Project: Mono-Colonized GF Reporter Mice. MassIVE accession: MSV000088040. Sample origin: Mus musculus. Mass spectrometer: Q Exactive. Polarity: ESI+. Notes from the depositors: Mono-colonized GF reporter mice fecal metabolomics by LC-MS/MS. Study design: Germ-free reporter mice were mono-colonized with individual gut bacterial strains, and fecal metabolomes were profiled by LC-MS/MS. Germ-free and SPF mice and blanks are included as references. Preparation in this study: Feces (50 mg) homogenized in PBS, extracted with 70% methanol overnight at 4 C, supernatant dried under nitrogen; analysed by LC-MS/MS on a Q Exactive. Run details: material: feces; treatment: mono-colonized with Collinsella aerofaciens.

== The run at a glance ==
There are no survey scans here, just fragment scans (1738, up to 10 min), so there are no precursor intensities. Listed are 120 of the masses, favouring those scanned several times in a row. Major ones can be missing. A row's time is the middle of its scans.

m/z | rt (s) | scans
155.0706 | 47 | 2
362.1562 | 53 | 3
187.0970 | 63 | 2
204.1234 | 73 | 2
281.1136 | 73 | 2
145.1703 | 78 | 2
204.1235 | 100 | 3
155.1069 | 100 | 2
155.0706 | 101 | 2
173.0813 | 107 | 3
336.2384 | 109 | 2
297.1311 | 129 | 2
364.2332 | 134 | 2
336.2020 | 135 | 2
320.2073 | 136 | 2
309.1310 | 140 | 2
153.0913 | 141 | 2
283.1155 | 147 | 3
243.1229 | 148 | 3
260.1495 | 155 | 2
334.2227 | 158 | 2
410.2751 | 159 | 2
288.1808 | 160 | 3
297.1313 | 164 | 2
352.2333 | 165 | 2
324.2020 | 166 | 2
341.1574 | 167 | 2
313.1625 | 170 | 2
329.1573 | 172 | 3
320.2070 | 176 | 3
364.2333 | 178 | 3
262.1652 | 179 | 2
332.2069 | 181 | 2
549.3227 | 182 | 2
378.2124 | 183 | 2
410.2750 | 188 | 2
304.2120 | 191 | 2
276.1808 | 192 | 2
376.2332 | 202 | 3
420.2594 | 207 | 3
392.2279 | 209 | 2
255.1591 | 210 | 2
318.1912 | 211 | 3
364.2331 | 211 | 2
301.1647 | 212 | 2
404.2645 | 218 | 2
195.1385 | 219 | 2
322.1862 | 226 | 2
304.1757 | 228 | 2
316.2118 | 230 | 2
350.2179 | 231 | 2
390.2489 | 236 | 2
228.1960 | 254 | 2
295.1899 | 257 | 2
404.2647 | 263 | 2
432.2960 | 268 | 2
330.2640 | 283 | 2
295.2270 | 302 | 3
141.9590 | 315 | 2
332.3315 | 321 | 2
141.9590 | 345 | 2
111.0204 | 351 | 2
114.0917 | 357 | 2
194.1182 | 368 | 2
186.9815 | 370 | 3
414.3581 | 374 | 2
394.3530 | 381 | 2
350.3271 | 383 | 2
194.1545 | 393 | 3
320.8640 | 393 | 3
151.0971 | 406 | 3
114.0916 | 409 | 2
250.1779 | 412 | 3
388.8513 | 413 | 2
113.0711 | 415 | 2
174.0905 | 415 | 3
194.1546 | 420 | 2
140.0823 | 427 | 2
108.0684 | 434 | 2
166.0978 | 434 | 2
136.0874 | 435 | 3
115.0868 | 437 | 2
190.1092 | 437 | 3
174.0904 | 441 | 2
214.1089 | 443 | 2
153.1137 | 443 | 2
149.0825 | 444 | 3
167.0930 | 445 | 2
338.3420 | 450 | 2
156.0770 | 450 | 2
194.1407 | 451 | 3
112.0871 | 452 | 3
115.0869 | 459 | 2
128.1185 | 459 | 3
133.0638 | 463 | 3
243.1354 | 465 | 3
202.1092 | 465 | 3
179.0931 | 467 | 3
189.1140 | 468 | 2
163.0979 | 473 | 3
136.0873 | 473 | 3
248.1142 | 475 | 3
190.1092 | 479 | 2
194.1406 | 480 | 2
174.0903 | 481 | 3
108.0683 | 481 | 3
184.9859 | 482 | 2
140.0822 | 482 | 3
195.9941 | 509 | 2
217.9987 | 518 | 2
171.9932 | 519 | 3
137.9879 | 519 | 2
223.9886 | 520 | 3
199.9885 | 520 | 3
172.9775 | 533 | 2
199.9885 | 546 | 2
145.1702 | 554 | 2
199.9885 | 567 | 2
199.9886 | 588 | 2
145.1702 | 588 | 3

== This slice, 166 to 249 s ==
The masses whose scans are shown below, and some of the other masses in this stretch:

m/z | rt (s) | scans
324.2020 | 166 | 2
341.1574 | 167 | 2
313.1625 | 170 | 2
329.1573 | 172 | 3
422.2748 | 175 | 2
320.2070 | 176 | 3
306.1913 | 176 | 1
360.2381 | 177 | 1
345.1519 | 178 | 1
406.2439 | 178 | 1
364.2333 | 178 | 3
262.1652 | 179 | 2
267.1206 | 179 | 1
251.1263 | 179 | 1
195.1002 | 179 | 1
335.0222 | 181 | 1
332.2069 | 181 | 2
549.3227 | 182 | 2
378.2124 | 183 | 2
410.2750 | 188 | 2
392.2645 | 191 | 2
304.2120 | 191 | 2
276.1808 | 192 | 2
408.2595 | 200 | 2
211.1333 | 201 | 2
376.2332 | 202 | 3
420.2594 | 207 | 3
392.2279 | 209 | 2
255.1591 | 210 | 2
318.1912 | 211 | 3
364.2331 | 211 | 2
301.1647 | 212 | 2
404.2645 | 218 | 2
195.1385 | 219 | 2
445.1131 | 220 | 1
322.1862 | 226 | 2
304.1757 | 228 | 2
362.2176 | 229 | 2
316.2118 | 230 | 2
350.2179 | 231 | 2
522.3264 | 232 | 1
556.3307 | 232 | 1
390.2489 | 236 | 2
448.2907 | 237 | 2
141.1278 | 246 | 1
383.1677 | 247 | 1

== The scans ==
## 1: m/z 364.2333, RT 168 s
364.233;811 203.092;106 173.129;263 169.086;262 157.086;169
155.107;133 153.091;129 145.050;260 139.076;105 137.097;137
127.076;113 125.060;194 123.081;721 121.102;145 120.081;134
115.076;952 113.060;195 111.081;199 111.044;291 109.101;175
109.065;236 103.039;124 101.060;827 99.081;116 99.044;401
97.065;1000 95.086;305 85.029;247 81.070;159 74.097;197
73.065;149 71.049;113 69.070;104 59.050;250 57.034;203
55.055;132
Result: Best ion formula, uncertain: C17H34NO7+.
Peak assignments: 55.055 = C4H7+; 57.034 = C3H5O+; 59.050 = C3H7O+; 69.070 = C5H9+; 71.049 = C4H7O+; 73.065 = C4H9O+; 81.070 = C6H9+; 85.029 = C4H5O2+; 95.086 = C7H11+; 97.065 = C6H9O+; 99.044 = C5H7O2+; 99.081 = C6H11O+; 101.060 = C5H9O2+; 103.039 = C4H7O3+; 109.065 = C7H9O+; 109.101 = C8H13+; 111.044 = C6H7O2+; 111.081 = C7H11O+; 113.060 = C6H9O2+; 115.076 = C6H11O2+; 125.060 = C7H9O2+; 127.076 = C7H11O2+; 137.097 = C9H13O+; 139.076 = C8H11O2+; 145.050 = C6H9O4+; 153.091 = C9H13O2+; 155.107 = C9H15O2+; 157.086 = C8H13O3+; 169.086 = C9H13O3+; 203.092 = C9H15O5+ (loss of C8H19NO2); 364.233 = C17H34NO7+ (precursor)

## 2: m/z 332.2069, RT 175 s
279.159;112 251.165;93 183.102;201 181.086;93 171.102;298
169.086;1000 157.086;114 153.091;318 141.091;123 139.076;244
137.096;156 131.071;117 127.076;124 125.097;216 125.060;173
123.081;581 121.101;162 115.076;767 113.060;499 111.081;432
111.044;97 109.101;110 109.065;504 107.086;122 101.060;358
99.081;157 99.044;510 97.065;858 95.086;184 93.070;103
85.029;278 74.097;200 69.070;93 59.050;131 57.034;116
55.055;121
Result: C16H30NO6+; most likely C16H26O6 as [M+NH4]+. No structure assigned.
Peak assignments: 55.055 = C4H7+; 57.034 = C3H5O+; 59.050 = C3H7O+; 69.070 = C5H9+; 85.029 = C4H5O2+; 93.070 = C7H9+; 95.086 = C7H11+; 97.065 = C6H9O+; 99.044 = C5H7O2+; 99.081 = C6H11O+; 101.060 = C5H9O2+; 107.086 = C8H11+; 109.065 = C7H9O+; 109.101 = C8H13+; 111.044 = C6H7O2+; 111.081 = C7H11O+; 113.060 = C6H9O2+; 115.076 = C6H11O2+; 125.060 = C7H9O2+; 125.097 = C8H13O+; 127.076 = C7H11O2+; 131.071 = C6H11O3+; 137.096 = C9H13O+ (loss of C7H17NO5); 139.076 = C8H11O2+ (loss of C8H19NO4); 141.091 = C8H13O2+ (loss of C8H17NO4); 153.091 = C9H13O2+ (loss of C7H17NO4); 157.086 = C8H13O3+ (loss of C8H17NO3); 169.086 = C9H13O3+ (loss of C7H17NO3); 171.102 = C9H15O3+ (loss of C7H15NO3); 181.086 = C10H13O3+; 183.102 = C10H15O3+ (loss of C6H15NO3); 251.165 = C15H23O3+; 279.159 = C16H23O4+ (loss of 2 H2O + NH3)

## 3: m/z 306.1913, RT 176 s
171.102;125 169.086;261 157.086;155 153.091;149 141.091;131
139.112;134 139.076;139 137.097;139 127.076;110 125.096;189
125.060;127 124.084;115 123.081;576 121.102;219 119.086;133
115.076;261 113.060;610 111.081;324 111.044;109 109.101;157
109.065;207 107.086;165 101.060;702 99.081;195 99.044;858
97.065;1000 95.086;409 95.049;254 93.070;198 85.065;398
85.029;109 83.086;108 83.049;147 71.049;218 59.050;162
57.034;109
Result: C14H28NO6+; most likely C14H24O6 as [M+NH4]+. No structure assigned.
Peak assignments: 57.034 = C3H5O+; 59.050 = C3H7O+; 71.049 = C4H7O+; 83.049 = C5H7O+; 83.086 = C6H11+; 85.029 = C4H5O2+; 85.065 = C5H9O+; 93.070 = C7H9+; 95.049 = C6H7O+; 95.086 = C7H11+; 97.065 = C6H9O+; 99.044 = C5H7O2+; 99.081 = C6H11O+; 101.060 = C5H9O2+; 107.086 = C8H11+; 109.065 = C7H9O+; 109.101 = C8H13+ (loss of C6H15NO6); 111.044 = C6H7O2+; 111.081 = C7H11O+ (loss of C7H17NO5); 113.060 = C6H9O2+ (loss of C8H19NO4); 115.076 = C6H11O2+ (loss of C8H17NO4); 119.086 = C9H11+; 125.060 = C7H9O2+; 125.096 = C8H13O+ (loss of C6H15NO5); 127.076 = C7H11O2+ (loss of C7H17NO4); 137.097 = C9H13O+; 139.076 = C8H11O2+; 139.112 = C9H15O+ (loss of C5H13NO5); 141.091 = C8H13O2+ (loss of C6H15NO4); 153.091 = C9H13O2+; 157.086 = C8H13O3+ (loss of C6H15NO3); 171.102 = C9H15O3+ (loss of C5H13NO3)

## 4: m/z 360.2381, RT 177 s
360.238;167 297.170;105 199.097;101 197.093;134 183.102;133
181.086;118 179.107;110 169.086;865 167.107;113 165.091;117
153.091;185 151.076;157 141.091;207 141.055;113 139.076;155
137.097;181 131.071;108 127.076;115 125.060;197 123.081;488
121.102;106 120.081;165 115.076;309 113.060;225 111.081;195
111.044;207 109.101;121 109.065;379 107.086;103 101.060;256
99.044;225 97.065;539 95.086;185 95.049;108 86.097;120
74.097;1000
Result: Ion formula C18H34NO6+; adduct and structure open. A better scan would help confirm this.
Peak assignments: 95.049 = C6H7O+; 95.086 = C7H11+; 97.065 = C6H9O+; 99.044 = C5H7O2+; 101.060 = C5H9O2+; 107.086 = C8H11+; 109.065 = C7H9O+; 109.101 = C8H13+; 111.044 = C6H7O2+; 111.081 = C7H11O+; 113.060 = C6H9O2+; 115.076 = C6H11O2+; 125.060 = C7H9O2+; 127.076 = C7H11O2+; 131.071 = C6H11O3+; 137.097 = C9H13O+; 139.076 = C8H11O2+; 141.055 = C7H9O3+; 141.091 = C8H13O2+; 151.076 = C9H11O2+; 153.091 = C9H13O2+; 165.091 = C10H13O2+; 167.107 = C10H15O2+ (loss of C8H19NO4); 169.086 = C9H13O3+ (loss of C9H21NO3); 179.107 = C11H15O2+; 181.086 = C10H13O3+; 183.102 = C10H15O3+ (loss of C8H19NO3); 199.097 = C10H15O4+ (loss of C8H19NO2); 297.170 = C16H25O5+; 360.238 = C18H34NO6+ (precursor)

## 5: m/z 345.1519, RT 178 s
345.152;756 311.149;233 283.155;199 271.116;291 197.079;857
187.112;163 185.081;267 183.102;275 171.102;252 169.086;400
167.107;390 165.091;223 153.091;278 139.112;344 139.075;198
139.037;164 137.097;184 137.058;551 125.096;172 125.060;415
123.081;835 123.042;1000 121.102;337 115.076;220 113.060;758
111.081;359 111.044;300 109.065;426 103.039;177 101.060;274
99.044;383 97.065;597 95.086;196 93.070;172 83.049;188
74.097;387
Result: Small ions: 139.112 C9H15O+, 137.097 C9H13O+, 125.060 C7H9O2+, 115.076 C6H11O2+, 103.039 C4H7O3+, 95.086 C7H11+, 93.070 C7H9+, 74.097 C4H12N+. No confident formula. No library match.

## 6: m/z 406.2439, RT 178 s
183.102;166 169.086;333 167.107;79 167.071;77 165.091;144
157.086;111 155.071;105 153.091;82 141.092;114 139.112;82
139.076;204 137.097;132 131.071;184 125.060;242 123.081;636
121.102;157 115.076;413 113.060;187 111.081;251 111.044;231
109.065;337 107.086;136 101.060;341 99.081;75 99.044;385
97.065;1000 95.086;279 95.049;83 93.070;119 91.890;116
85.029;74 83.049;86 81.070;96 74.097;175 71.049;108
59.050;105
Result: C19H36NO8+; most likely C19H32O8 as [M+NH4]+. No structure assigned.
Peak assignments: 59.050 = C3H7O+; 71.049 = C4H7O+; 81.070 = C6H9+; 83.049 = C5H7O+; 85.029 = C4H5O2+; 93.070 = C7H9+; 95.049 = C6H7O+; 95.086 = C7H11+; 97.065 = C6H9O+; 99.044 = C5H7O2+; 99.081 = C6H11O+; 101.060 = C5H9O2+; 107.086 = C8H11+; 109.065 = C7H9O+; 111.044 = C6H7O2+; 111.081 = C7H11O+; 113.060 = C6H9O2+; 115.076 = C6H11O2+; 125.060 = C7H9O2+; 131.071 = C6H11O3+; 137.097 = C9H13O+; 139.076 = C8H11O2+; 139.112 = C9H15O+; 141.092 = C8H13O2+; 153.091 = C9H13O2+; 155.071 = C8H11O3+; 157.086 = C8H13O3+; 165.091 = C10H13O2+; 167.071 = C9H11O3+; 167.107 = C10H15O2+; 169.086 = C9H13O3+; 183.102 = C10H15O3+

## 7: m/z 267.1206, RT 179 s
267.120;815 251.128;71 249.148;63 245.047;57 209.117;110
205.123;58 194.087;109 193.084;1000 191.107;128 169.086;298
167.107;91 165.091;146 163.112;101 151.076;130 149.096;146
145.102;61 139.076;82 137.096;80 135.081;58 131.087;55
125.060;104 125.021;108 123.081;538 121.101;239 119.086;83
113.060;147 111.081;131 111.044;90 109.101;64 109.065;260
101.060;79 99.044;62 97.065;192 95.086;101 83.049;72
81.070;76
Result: C12H20NaO5+; most likely C12H20O5 as [M+Na]+. No structure assigned.
Peak assignments: 81.070 = C6H9+ (loss of C6H11NaO5); 83.049 = C5H7O+ (loss of C7H13NaO4); 95.086 = C7H11+ (loss of C5H9NaO5); 97.065 = C6H9O+ (loss of C6H11NaO4); 99.044 = C5H7O2+ (loss of C7H13NaO3); 101.060 = C5H9O2+ (loss of C7H11NaO3); 109.065 = C7H9O+ (loss of C5H11NaO4); 109.101 = C8H13+ (loss of C4H7NaO5); 111.044 = C6H7O2+ (loss of C6H13NaO3); 111.081 = C7H11O+ (loss of C5H9NaO4); 113.060 = C6H9O2+ (loss of C6H11NaO3); 119.086 = C9H11+; 125.021 = C4H6NaO3+ (loss of C8H14O2); 125.060 = C7H9O2+ (loss of C5H11NaO3); 131.087 = C10H11+; 135.081 = C9H11O+; 137.096 = C9H13O+ (loss of C3H7NaO4); 139.076 = C8H11O2+ (loss of C4H9NaO3); 145.102 = C11H13+; 149.096 = C10H13O+; 151.076 = C9H11O2+; 163.112 = C11H15O+; 165.091 = C10H13O2+; 167.107 = C10H15O2+ (loss of C2H5NaO3); 169.086 = C9H13O3+ (loss of C3H7NaO2); 191.107 = C12H15O2+; 193.084 = C9H14NaO3+ (loss of C3H6O2); 209.117 = C12H17O3+; 267.120 = C12H20NaO5+ (precursor)

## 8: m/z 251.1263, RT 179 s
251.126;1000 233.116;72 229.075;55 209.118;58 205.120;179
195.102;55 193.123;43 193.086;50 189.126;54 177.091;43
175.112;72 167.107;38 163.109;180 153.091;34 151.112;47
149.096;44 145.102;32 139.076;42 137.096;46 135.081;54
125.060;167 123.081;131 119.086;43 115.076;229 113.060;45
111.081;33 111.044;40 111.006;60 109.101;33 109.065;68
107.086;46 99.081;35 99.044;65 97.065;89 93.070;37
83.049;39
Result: Ion formula C12H20NaO4+; adduct and structure open. Another ion of the same compound would help confirm this.
Peak assignments: 83.049 = C5H7O+ (loss of C7H13NaO3); 93.070 = C7H9+ (loss of C5H11NaO4); 97.065 = C6H9O+ (loss of C6H11NaO3); 99.044 = C5H7O2+ (loss of C7H13NaO2); 99.081 = C6H11O+ (loss of C6H9NaO3); 107.086 = C8H11+ (loss of C4H9NaO4); 109.065 = C7H9O+ (loss of C5H11NaO3); 109.101 = C8H13+ (loss of C4H7NaO4); 111.006 = C3H4NaO3+ (loss of C9H16O); 111.044 = C6H7O2+ (loss of C6H13NaO2); 111.081 = C7H11O+ (loss of C5H9NaO3); 113.060 = C6H9O2+ (loss of C6H11NaO2); 115.076 = C6H11O2+ (loss of C6H9NaO2); 119.086 = C9H11+; 125.060 = C7H9O2+ (loss of C5H11NaO2); 135.081 = C9H11O+; 137.096 = C9H13O+ (loss of C3H7NaO3); 139.076 = C8H11O2+ (loss of C4H9NaO2); 145.102 = C11H13+; 149.096 = C10H13O+; 151.112 = C10H15O+ (loss of C2H5NaO3); 153.091 = C9H13O2+ (loss of C3H7NaO2); 163.109 = C9H16NaO+ (loss of C3H4O3); 167.107 = C10H15O2+ (loss of C2H5NaO2); 175.112 = C12H15O+; 177.091 = C11H13O2+; 189.126 = C11H18NaO+ (loss of CH2O3); 193.123 = C12H17O2+; 195.102 = C11H15O3+; 205.120 = C11H18NaO2+ (loss of CH2O2); 209.118 = C12H17O3+; 233.116 = C12H18NaO3+ (loss of H2O); 251.126 = C12H20NaO4+ (precursor)

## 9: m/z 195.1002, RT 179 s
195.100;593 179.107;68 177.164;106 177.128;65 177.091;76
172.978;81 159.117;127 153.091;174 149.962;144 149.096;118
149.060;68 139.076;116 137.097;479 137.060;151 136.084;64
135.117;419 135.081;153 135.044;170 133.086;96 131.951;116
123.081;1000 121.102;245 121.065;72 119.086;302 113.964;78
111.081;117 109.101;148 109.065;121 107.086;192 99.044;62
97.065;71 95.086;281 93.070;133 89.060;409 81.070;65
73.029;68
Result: Best ion formula, uncertain: C9H16NaO3+. This spectrum alone may not be enough to confirm it.
Peak assignments: 73.029 = C3H5O2+ (loss of C6H11NaO); 81.070 = C6H9+ (loss of C3H7NaO3); 89.060 = C4H9O2+ (loss of C5H7NaO); 93.070 = C7H9+; 95.086 = C7H11+ (loss of C2H5NaO3); 97.065 = C6H9O+ (loss of C3H7NaO2); 99.044 = C5H7O2+ (loss of C4H9NaO); 107.086 = C8H11+; 109.065 = C7H9O+; 109.101 = C8H13+ (loss of CH3NaO3); 111.081 = C7H11O+ (loss of C2H5NaO2); 119.086 = C9H11+; 121.065 = C8H9O+; 133.086 = C6H13O3+ (loss of C3H3Na); 135.081 = C9H11O+; 137.097 = C9H13O+; 139.076 = C8H11O2+; 153.091 = C9H13O2+; 195.100 = C9H16NaO3+ (precursor)

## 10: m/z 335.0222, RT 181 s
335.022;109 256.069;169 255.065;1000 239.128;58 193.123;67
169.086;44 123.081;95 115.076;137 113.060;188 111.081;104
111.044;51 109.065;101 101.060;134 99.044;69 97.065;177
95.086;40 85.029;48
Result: C15H11O7S+; most likely C15H10O7S as [M+H]+. No structure assigned.

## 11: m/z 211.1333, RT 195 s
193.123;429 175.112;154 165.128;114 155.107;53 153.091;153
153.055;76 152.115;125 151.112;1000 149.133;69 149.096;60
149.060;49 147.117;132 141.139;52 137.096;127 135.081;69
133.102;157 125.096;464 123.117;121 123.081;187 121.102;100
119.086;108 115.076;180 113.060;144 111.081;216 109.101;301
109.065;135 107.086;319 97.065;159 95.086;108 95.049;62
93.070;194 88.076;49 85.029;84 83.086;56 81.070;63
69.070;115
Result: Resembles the [M+H-H2O]+ spectrum of 2-(6-hydroxy-6-methyloctyl)-2H-furan-5-one (CCC(C)(O)CCCCCC1C=CC(=O)O1, m/z 209.1536); the precursor differs by +O -CH2. That gives C12H19O3+. The link is tentative.
Peak assignments: 69.070 = C5H9+ (loss of C7H10O3); 81.070 = C6H9+ (loss of C6H10O3); 83.086 = C6H11+ (loss of C6H8O3); 85.029 = C4H5O2+ (loss of C8H14O); 93.070 = C7H9+ (loss of C5H10O3); 95.049 = C6H7O+ (loss of C6H12O2); 95.086 = C7H11+ (loss of C5H8O3); 97.065 = C6H9O+ (loss of C6H10O2); 107.086 = C8H11+ (loss of C4H8O3); 109.065 = C7H9O+ (loss of C5H10O2); 109.101 = C8H13+ (loss of C4H6O3); 111.081 = C7H11O+ (loss of C5H8O2); 113.060 = C6H9O2+ (loss of C6H10O); 119.086 = C9H11+ (loss of C3H8O3); 123.117 = C9H15+ (loss of C3H4O3); 125.096 = C8H13O+ (loss of C4H6O2); 133.102 = C10H13+ (loss of C2H6O3); 135.081 = C9H11O+ (loss of C3H8O2); 137.096 = C9H13O+ (loss of C3H6O2); 147.117 = C11H15+ (loss of CH2O2 + H2O); 149.096 = C10H13O+ (loss of C2H6O2); 149.133 = C11H17+ (loss of CH2O3); 151.112 = C10H15O+ (loss of C2H4O2); 153.091 = C9H13O2+ (loss of C3H6O); 165.128 = C11H17O+ (loss of CH2O2); 175.112 = C12H15O+ (loss of 2 H2O); 193.123 = C12H17O2+ (loss of H2O)

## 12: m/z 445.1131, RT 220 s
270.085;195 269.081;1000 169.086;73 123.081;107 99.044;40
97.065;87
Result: C22H21O10+; most likely C22H20O10 as [M+H]+. No structure assigned.
Peak assignments: 97.065 = C6H9O+; 99.044 = C5H7O2+; 169.086 = C9H13O3+; 269.081 = C16H13O4+ (loss of C6H8O6)

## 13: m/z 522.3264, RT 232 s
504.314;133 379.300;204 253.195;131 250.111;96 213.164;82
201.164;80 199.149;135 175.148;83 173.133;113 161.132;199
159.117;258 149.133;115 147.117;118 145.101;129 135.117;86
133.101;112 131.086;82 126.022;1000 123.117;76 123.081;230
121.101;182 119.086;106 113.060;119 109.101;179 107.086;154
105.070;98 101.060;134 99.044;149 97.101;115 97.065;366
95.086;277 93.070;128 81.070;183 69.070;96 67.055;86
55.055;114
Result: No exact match. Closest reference: (((7b)-7-hydroxy-24-oxocholan-24-yl)amino)ethanesulfonic acid, CC(CCC(=O)NCCS(=O)(=O)O)C1CCC2C3C(O)CC4CCCCC4(C)C3CCC12C ([M+H-H2O]+ 466.2986), shifted by +56.0262 (+C3H4O). Ion formula C29H48NO5S+. The scaffold is a hypothesis.
Peak assignments: 55.055 = C4H7+; 67.055 = C5H7+; 69.070 = C5H9+; 81.070 = C6H9+; 93.070 = C7H9+; 95.086 = C7H11+; 97.101 = C7H13+; 105.070 = C8H9+; 107.086 = C8H11+; 109.101 = C8H13+; 119.086 = C9H11+; 123.117 = C9H15+; 126.022 = C2H8NO3S+; 131.086 = C10H11+; 133.101 = C10H13+; 135.117 = C10H15+; 145.101 = C11H13+; 147.117 = C11H15+; 149.133 = C11H17+; 159.117 = C12H15+; 161.132 = C12H17+; 173.133 = C13H17+; 175.148 = C13H19+; 199.149 = C15H19+; 201.164 = C15H21+; 213.164 = C16H21+; 379.300 = C27H39O+

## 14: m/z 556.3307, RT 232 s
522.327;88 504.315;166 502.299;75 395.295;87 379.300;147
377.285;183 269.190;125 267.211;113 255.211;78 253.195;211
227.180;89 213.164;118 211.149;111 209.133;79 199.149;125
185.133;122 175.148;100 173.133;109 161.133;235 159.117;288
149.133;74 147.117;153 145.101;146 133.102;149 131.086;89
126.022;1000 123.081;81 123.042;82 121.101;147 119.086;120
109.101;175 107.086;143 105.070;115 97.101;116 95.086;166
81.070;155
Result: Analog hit: taurohyocholic acid | CC(CCC(=O)NCCS(=O)(=O)O)C1CCC2C3C(O)C(O)C4CC(O)CCC4(C)C3CCC12C | [M+H-H2O]+ | delta +58.0419 | +C3H6O. That gives C29H50NO7S+. The scaffold is a hypothesis.
Peak assignments: 81.070 = C6H9+; 95.086 = C7H11+; 105.070 = C8H9+; 107.086 = C8H11+; 109.101 = C8H13+; 119.086 = C9H11+; 126.022 = C2H8NO3S+; 131.086 = C10H11+; 133.102 = C10H13+; 145.101 = C11H13+; 147.117 = C11H15+; 149.133 = C11H17+; 159.117 = C12H15+; 161.133 = C12H17+; 173.133 = C13H17+; 175.148 = C13H19+; 185.133 = C14H17+; 199.149 = C15H19+; 209.133 = C16H17+; 211.149 = C16H19+; 213.164 = C16H21+; 227.180 = C17H23+; 269.190 = C19H25O+; 377.285 = C27H37O+; 395.295 = C27H39O2+

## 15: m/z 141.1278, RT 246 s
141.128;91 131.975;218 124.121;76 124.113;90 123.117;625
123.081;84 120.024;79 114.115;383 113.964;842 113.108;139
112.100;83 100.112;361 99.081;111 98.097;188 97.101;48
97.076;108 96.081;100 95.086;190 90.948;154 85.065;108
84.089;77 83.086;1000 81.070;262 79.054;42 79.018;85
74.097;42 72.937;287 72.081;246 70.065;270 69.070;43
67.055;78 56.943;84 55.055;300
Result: Losses from the precursor: H2O to 123.117, C3H6 to 99.081, C2H6O to 95.086, C4H8 to 85.065. Small ions: 123.117 C9H15+, 113.108 C6H13N2+, 100.112 C6H14N+, 98.097 C6H12N+, 97.076 C5H9N2+, 96.081 C6H10N+, 95.086 C7H11+, 83.086 C6H11+, 81.070 C6H9+, 72.081 C4H10N+, 70.065 C4H8N+, 67.055 C5H7+, 55.055 C4H7+. Commonly read as 70.065 (proline immonium), though other structures fit. No confident formula. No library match.

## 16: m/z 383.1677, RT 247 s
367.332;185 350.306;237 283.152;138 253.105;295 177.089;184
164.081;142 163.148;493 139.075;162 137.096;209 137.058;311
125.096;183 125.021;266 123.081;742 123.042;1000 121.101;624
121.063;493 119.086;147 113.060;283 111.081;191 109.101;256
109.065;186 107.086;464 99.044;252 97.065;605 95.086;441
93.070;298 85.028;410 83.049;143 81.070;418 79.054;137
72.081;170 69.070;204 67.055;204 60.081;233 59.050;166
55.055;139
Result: C17H28NaO8+; most likely C17H28O8 as [M+Na]+. No structure assigned.
Peak assignments: 55.055 = C4H7+; 59.050 = C3H7O+; 67.055 = C5H7+; 69.070 = C5H9+; 79.054 = C6H7+; 81.070 = C6H9+; 83.049 = C5H7O+; 85.028 = C4H5O2+; 93.070 = C7H9+; 95.086 = C7H11+; 97.065 = C6H9O+; 99.044 = C5H7O2+; 107.086 = C8H11+; 109.065 = C7H9O+; 109.101 = C8H13+; 111.081 = C7H11O+; 113.060 = C6H9O2+; 119.086 = C9H11+; 121.063 = C6H10NaO+; 123.042 = C5H8NaO2+; 125.021 = C4H6NaO3+; 125.096 = C8H13O+; 137.058 = C6H10NaO2+; 137.096 = C9H13O+; 139.075 = C8H11O2+; 163.148 = C12H19+; 177.089 = C9H14NaO2+; 253.105 = C11H18NaO5+ (loss of C6H10O3); 283.152 = C13H24NaO5+ (loss of C4H4O3)

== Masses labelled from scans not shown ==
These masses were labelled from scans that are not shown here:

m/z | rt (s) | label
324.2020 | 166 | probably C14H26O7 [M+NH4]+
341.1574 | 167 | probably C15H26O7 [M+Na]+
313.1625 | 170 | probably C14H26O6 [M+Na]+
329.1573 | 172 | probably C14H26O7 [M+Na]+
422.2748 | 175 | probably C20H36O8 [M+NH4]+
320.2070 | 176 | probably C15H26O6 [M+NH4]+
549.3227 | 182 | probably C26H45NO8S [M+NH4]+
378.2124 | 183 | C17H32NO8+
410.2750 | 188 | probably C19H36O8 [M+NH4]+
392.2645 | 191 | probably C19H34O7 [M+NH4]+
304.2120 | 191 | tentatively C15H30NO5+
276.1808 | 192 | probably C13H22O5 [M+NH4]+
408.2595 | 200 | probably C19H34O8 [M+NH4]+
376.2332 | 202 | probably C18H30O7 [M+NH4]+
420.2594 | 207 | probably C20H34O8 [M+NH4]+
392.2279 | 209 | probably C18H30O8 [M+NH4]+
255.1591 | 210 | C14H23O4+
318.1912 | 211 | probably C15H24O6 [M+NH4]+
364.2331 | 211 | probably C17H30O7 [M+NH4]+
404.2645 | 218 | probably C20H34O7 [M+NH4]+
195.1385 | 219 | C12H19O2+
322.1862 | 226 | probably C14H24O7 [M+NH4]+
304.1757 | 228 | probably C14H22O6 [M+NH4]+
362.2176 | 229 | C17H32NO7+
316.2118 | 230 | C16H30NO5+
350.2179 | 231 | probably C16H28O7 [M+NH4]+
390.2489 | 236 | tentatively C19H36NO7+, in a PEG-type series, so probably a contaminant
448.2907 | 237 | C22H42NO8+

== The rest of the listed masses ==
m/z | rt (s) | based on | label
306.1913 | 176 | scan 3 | probably C14H24O6 [M+NH4]+, in a PEG-type series, so probably a contaminant
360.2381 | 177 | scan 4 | probably C18H34NO6+
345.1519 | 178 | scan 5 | unassigned
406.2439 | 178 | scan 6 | probably C19H32O8 [M+NH4]+
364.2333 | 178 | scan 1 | tentatively C17H34NO7+
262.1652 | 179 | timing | probably [M+NH4]+ of the molecule that gives 267.1206 (C12H20O5)
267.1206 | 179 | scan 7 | probably C12H20O5 [M+Na]+
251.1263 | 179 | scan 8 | probably C12H20NaO4+
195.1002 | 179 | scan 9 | tentatively C9H16NaO3+
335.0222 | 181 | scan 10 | probably C15H10O7S [M+H]+
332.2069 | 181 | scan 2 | probably C16H26O6 [M+NH4]+
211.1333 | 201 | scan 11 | C12H19O3+
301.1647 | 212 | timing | probably [M+H]+ of the molecule that gives 318.1912 (C15H24O6)
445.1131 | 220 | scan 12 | probably C22H20O10 [M+H]+
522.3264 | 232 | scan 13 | C29H48NO5S+, in a PEG-type series, so probably a contaminant
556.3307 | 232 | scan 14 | C29H50NO7S+
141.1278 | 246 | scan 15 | unassigned
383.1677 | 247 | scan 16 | probably C17H28O8 [M+Na]+

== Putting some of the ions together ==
- At 179 s, 2 masses probably come from one molecule, C12H20O5: 267.1206 [M+Na]+ and 262.1652 [M+NH4]+.
- At 211 s, 2 masses probably come from one molecule, C15H24O6: 318.1912 [M+NH4]+ and 301.1647 [M+H]+.